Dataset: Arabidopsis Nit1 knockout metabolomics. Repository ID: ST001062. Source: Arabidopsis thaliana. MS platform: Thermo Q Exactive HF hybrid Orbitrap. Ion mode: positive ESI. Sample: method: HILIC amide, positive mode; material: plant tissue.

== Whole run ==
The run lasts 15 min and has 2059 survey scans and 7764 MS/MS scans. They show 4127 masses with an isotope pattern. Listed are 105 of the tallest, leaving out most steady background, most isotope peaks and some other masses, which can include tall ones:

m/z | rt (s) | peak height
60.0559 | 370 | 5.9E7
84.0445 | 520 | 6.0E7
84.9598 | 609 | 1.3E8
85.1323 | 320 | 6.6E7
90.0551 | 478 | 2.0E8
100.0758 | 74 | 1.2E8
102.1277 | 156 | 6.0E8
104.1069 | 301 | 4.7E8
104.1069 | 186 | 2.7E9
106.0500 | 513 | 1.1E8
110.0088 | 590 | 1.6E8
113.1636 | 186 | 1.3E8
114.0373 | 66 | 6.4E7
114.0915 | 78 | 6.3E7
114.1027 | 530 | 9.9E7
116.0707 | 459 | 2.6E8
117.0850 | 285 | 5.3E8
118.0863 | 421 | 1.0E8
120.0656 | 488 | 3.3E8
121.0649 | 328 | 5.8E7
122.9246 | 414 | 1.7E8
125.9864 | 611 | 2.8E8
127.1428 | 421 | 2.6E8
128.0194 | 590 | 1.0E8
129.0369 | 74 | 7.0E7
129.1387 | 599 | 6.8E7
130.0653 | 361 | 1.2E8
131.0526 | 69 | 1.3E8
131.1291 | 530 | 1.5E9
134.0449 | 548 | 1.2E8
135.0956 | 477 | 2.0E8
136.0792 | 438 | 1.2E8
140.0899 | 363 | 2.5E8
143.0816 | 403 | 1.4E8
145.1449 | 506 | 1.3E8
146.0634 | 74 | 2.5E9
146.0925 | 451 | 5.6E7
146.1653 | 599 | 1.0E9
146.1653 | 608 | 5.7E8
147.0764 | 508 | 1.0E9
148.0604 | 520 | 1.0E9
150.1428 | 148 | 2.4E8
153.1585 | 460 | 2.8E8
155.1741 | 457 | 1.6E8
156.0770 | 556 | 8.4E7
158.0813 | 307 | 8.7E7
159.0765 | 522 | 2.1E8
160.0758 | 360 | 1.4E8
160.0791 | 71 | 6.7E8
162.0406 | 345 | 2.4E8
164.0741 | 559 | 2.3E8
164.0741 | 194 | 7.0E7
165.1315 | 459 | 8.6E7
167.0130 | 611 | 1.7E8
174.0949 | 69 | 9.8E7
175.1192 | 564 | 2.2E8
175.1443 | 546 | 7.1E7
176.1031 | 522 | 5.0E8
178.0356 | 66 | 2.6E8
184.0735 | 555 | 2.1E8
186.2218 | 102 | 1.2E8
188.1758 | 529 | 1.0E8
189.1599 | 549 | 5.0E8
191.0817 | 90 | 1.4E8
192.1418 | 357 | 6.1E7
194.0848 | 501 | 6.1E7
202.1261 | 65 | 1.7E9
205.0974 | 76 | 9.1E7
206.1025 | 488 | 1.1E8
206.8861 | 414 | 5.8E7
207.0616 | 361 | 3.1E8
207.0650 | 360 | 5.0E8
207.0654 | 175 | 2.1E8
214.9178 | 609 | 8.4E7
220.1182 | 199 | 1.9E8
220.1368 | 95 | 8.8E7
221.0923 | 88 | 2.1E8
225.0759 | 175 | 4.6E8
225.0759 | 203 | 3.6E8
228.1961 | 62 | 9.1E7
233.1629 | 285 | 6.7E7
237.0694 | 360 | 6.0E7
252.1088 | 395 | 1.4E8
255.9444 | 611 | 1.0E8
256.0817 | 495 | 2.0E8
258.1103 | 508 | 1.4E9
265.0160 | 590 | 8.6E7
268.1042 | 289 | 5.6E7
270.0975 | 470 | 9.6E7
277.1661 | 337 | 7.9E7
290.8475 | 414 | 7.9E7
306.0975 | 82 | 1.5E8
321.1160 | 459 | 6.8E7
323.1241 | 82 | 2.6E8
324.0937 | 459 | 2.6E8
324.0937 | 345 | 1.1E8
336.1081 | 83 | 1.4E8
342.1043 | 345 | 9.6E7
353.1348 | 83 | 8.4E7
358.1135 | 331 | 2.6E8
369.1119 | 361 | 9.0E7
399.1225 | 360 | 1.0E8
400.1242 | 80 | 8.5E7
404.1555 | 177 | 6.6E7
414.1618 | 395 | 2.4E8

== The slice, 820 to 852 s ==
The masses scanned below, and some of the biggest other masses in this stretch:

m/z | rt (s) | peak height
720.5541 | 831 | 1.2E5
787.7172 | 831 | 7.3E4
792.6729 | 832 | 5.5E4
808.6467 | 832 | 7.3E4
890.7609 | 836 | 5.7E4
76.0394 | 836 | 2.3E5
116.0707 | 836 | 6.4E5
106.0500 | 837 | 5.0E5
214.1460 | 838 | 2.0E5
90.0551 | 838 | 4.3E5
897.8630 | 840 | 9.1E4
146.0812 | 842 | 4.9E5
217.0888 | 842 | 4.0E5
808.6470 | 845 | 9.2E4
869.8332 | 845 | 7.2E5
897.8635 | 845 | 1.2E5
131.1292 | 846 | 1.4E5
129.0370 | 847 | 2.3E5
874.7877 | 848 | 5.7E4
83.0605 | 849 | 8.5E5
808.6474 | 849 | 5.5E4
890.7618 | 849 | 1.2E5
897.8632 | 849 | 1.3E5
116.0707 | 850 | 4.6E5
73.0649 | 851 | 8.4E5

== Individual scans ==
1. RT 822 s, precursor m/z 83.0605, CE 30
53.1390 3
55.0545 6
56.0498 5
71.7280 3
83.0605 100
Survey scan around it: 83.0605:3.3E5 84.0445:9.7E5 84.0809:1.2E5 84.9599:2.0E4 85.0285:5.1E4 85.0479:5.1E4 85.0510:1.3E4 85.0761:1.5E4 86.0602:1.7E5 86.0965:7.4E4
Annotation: Likely formula C4H6N2 ([M+H]+, ion C4H7N2+).

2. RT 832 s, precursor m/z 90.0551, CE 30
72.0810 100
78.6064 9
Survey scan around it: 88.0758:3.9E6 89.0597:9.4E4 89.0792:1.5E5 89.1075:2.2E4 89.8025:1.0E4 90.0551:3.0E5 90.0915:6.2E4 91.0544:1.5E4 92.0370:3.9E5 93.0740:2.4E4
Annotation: Composition C3H8NO2+; not identified further. This scan alone may not settle the call. Some main peaks are unassigned, so the spectrum may be mixed.

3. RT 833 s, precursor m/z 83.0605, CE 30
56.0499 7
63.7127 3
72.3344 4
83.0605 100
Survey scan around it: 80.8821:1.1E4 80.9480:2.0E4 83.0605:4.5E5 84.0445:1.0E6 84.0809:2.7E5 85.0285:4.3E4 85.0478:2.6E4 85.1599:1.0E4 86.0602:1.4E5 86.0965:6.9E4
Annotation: Likely formula C4H6N2 ([M+H]+, ion C4H7N2+). This scan alone may not settle the call. Estimated probability 0.80.
Assigned peaks: 56.0499: C3H6N+ (loss of HCN); 83.0605: precursor
Possible structures for C4H6N2 [M+H]+ (probability): 0.24 Fomepizole, Cc1cn[nH]c1; 0.03 4-methylimidazole, Cc1cnc[nH]1; 0.03 N-methylpyrazole, Cn1cccn1; 0.70 none of these

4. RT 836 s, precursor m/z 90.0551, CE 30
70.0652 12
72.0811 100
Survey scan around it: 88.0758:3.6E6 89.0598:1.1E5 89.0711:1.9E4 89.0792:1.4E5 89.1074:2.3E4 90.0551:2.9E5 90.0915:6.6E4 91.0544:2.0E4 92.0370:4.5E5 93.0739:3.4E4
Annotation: Composition C3H8NO2+; not identified further. Some main peaks are unassigned, so the spectrum may be mixed.

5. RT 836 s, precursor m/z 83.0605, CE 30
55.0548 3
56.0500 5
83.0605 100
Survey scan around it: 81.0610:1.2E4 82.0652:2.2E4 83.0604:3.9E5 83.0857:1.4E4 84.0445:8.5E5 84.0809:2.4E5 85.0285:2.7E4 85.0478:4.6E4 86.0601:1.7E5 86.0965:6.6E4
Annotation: Likely formula C4H6N2 ([M+H]+, ion C4H7N2+). Estimated probability 0.93.
Assigned peaks: 56.0500: C3H6N+ (loss of HCN); 83.0605: precursor
Possible structures for C4H6N2 [M+H]+ (probability): 0.21 Fomepizole, Cc1cn[nH]c1; 0.05 4-methylimidazole, Cc1cnc[nH]1; 0.04 N-methylpyrazole, Cn1cccn1; 0.03 5-methyl-1H-pyrazole, Cc1ccn[nH]1; 0.03 1-Methylimidazole, Cn1ccnc1; 0.64 none of these

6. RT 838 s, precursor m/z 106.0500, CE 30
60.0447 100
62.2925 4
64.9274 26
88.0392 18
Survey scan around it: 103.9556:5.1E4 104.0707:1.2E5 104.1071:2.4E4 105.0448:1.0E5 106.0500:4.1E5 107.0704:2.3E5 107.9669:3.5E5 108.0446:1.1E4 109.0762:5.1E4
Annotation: [M+H]+ of C3H7NO3; best candidate, uncertain: SERINE, NC(CO)C(=O)O. Estimated probability 0.62.
Assigned peaks: 60.0447: C2H6NO+ (loss of CH2O2); 88.0392: C3H6NO2+ (loss of H2O)
Possible structures for C3H7NO3 [M+H]+ (probability): 0.62 SERINE, NC(CO)C(=O)O; 0.38 none of these

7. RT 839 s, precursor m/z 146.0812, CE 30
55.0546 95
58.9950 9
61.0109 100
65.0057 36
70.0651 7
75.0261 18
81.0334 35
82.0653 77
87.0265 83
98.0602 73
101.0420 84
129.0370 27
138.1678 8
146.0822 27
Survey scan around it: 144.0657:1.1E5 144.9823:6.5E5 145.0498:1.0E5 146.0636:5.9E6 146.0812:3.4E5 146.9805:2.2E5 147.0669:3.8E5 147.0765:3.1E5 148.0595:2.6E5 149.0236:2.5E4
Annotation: Composition C6H12NO3+; not identified further. The spectrum may be mixed.

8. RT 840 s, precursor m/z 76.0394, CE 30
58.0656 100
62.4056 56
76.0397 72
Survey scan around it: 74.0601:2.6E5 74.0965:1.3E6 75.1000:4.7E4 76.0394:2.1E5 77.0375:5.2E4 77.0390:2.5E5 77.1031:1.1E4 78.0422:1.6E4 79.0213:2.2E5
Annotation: Composition C2H6NO2+; not identified further. This scan alone may not settle the call. Some main peaks are unassigned, so the spectrum may be mixed.

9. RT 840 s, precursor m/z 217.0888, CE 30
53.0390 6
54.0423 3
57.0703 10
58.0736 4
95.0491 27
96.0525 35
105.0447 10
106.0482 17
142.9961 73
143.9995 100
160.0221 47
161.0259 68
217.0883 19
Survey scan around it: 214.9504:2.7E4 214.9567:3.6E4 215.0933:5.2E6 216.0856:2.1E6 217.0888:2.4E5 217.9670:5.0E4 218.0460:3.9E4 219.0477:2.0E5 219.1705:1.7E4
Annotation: Reads as magnesium adduct ion (MgC4H16N3O4Na+). Estimated probability 0.55.

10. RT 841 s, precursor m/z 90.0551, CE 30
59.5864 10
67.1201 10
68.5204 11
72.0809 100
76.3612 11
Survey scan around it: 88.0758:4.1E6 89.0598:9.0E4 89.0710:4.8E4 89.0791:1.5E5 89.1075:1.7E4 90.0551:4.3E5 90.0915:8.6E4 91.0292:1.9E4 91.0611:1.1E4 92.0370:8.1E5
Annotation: Composition C3H8NO2+; not identified further. This scan alone may not settle the call. Some main peaks are unassigned, so the spectrum may be mixed.

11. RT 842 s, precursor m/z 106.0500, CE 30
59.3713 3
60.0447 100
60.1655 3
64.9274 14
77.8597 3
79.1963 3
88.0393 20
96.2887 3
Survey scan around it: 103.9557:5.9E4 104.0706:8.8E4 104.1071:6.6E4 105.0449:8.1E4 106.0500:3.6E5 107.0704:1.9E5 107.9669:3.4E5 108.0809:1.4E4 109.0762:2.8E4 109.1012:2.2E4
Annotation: [M+H]+ of C3H7NO3; best candidate, uncertain: SERINE, NC(CO)C(=O)O. Estimated probability 0.62. Class: Carboxylic acids and derivatives.
Assigned peaks: 60.0447: C2H6NO+ (loss of CH2O2); 88.0393: C3H6NO2+ (loss of H2O)
Possible structures for C3H7NO3 [M+H]+ (probability): 0.62 SERINE, NC(CO)C(=O)O; 0.38 none of these

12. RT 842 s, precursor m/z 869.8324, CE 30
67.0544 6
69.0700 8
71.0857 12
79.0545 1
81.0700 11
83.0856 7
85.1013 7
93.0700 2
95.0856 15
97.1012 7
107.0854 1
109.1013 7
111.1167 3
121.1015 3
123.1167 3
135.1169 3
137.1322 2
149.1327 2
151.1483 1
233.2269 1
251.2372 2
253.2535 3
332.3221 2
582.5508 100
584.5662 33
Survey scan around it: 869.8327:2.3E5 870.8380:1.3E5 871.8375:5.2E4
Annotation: Small ions: 109.1013 C8H13+, 97.1012 C7H13+, 95.0856 C7H11+, 85.1013 C6H13+, 83.0856 C6H11+, 81.0700 C6H9+, 71.0857 C5H11+, 69.0700 C5H9+, 67.0544 C5H7+. No formula scored well. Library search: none.

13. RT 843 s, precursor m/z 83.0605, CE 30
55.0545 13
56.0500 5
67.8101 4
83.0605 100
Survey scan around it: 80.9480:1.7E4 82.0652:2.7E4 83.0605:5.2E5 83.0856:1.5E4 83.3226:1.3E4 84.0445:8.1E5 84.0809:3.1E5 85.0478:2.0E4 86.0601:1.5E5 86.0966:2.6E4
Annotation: Likely formula C4H6N2 ([M+H]+, ion C4H7N2+).

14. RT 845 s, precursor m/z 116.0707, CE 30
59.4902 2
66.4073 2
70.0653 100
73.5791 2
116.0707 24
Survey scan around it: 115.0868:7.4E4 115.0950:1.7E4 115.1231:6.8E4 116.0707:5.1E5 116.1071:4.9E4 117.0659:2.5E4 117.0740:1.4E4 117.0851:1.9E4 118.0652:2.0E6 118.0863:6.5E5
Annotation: Likely formula C5H9NO2 ([M+H]+, ion C5H10NO2+). This scan alone may not settle the call. Estimated probability 0.73.
Assigned peaks: 70.0653: C4H8N+ (loss of CH2O2); 116.0707: precursor
Possible structures for C5H9NO2 [M+H]+ (probability): 0.32 Proline, O=C(O)C1CCCN1; 0.68 none of these

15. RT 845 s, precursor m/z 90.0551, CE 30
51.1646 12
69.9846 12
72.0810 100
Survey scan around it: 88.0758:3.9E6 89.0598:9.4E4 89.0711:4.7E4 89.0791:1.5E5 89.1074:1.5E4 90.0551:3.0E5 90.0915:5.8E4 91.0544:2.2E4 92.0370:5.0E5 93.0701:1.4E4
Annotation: Composition C3H8NO2+; not identified further. This scan alone may not settle the call. Some main peaks are unassigned, so the spectrum may be mixed.

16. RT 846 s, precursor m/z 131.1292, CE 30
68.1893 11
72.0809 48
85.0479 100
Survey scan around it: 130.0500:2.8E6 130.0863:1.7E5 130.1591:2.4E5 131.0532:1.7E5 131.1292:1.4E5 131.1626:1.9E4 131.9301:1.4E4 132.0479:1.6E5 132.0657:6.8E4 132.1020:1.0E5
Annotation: Likely formula C5H14N4 ([M+H]+, ion C5H15N4+). Some main peaks are unassigned, so the spectrum may be mixed. The spectrum may be mixed.

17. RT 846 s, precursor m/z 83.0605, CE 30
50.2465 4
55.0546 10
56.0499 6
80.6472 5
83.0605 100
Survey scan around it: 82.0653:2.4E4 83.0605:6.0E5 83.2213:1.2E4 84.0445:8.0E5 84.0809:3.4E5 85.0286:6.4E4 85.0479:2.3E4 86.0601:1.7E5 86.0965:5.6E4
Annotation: Likely formula C4H6N2 ([M+H]+, ion C4H7N2+).

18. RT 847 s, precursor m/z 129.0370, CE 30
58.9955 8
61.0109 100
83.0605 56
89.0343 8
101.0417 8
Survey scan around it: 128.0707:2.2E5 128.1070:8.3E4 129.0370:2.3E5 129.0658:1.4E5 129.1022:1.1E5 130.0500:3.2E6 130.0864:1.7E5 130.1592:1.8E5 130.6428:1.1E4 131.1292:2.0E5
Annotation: [M+H]+ of C6H8OS; best candidate, uncertain: Furfuryl methyl sulfide, CSCc1ccco1. Estimated probability 0.63. The spectrum may be mixed.
Assigned peaks: 58.9955: C2H3S+ (loss of C4H6O); 61.0109: C2H5S+ (loss of C4H4O); 101.0417: C5H9S+ (loss of CO)
Possible structures for C6H8OS [M+H]+ (probability): 0.63 Furfuryl methyl sulfide, CSCc1ccco1; 0.37 none of these

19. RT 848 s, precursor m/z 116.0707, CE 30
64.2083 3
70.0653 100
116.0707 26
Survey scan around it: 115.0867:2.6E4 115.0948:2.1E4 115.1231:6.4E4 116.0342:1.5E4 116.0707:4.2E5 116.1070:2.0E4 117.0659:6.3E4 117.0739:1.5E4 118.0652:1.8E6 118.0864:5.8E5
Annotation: Likely formula C5H9NO2 ([M+H]+, ion C5H10NO2+). This scan alone may not settle the call. Estimated probability 0.73.
Assigned peaks: 70.0653: C4H8N+ (loss of CH2O2); 116.0707: precursor
Possible structures for C5H9NO2 [M+H]+ (probability): 0.32 Proline, O=C(O)C1CCCN1; 0.68 none of these

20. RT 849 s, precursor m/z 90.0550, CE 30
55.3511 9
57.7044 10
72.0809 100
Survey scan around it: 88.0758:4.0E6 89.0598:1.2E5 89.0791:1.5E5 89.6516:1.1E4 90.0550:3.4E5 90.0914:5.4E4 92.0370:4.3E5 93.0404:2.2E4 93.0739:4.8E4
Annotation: Composition C3H8NO2+; not identified further. This scan alone may not settle the call. Some main peaks are unassigned, so the spectrum may be mixed.

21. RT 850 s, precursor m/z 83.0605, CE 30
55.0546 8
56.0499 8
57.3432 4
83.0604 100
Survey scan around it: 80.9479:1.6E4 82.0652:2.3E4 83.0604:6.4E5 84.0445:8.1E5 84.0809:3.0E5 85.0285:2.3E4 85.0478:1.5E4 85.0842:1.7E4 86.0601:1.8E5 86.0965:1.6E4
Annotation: Likely formula C4H6N2 ([M+H]+, ion C4H7N2+).

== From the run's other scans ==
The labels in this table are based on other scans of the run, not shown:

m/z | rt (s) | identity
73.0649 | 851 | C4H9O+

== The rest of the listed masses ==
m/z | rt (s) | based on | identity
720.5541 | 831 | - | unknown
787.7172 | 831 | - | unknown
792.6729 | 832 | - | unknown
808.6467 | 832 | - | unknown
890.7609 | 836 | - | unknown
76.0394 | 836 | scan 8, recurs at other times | probably C2H6NO2+ (the spectrum may be mixed) (perhaps background, or a peak's tail)
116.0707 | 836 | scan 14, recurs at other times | probably C5H9NO2 [M+H]+ (perhaps background, or a peak's tail)
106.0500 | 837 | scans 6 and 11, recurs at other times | tentatively SERINE, C3H7NO3 [M+H]+ (perhaps background, or a peak's tail)
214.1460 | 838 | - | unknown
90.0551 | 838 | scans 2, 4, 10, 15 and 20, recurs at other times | probably C3H8NO2+ (the spectrum may be mixed) (perhaps background, or a peak's tail)
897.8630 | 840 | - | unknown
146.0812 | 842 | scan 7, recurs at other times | probably C6H12NO3+ (the spectrum may be mixed) (perhaps background, or a peak's tail)
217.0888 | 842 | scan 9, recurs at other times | probably a magnesium adduct ion (perhaps background, or a peak's tail)
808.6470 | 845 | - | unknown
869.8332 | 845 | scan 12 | unknown
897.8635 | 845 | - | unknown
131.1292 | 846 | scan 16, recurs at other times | probably C5H14N4 [M+H]+ (the spectrum may be mixed) (perhaps background, or a peak's tail)
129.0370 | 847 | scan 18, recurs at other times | tentatively Furfuryl methyl sulfide, C6H8OS [M+H]+ (the spectrum may be mixed) (perhaps background, or a peak's tail)
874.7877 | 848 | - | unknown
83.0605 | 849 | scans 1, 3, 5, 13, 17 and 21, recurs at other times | probably C4H6N2 [M+H]+ (perhaps background, or a peak's tail)
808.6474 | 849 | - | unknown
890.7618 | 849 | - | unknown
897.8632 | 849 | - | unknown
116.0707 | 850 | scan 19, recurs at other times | probably C5H9NO2 [M+H]+ (perhaps background, or a peak's tail)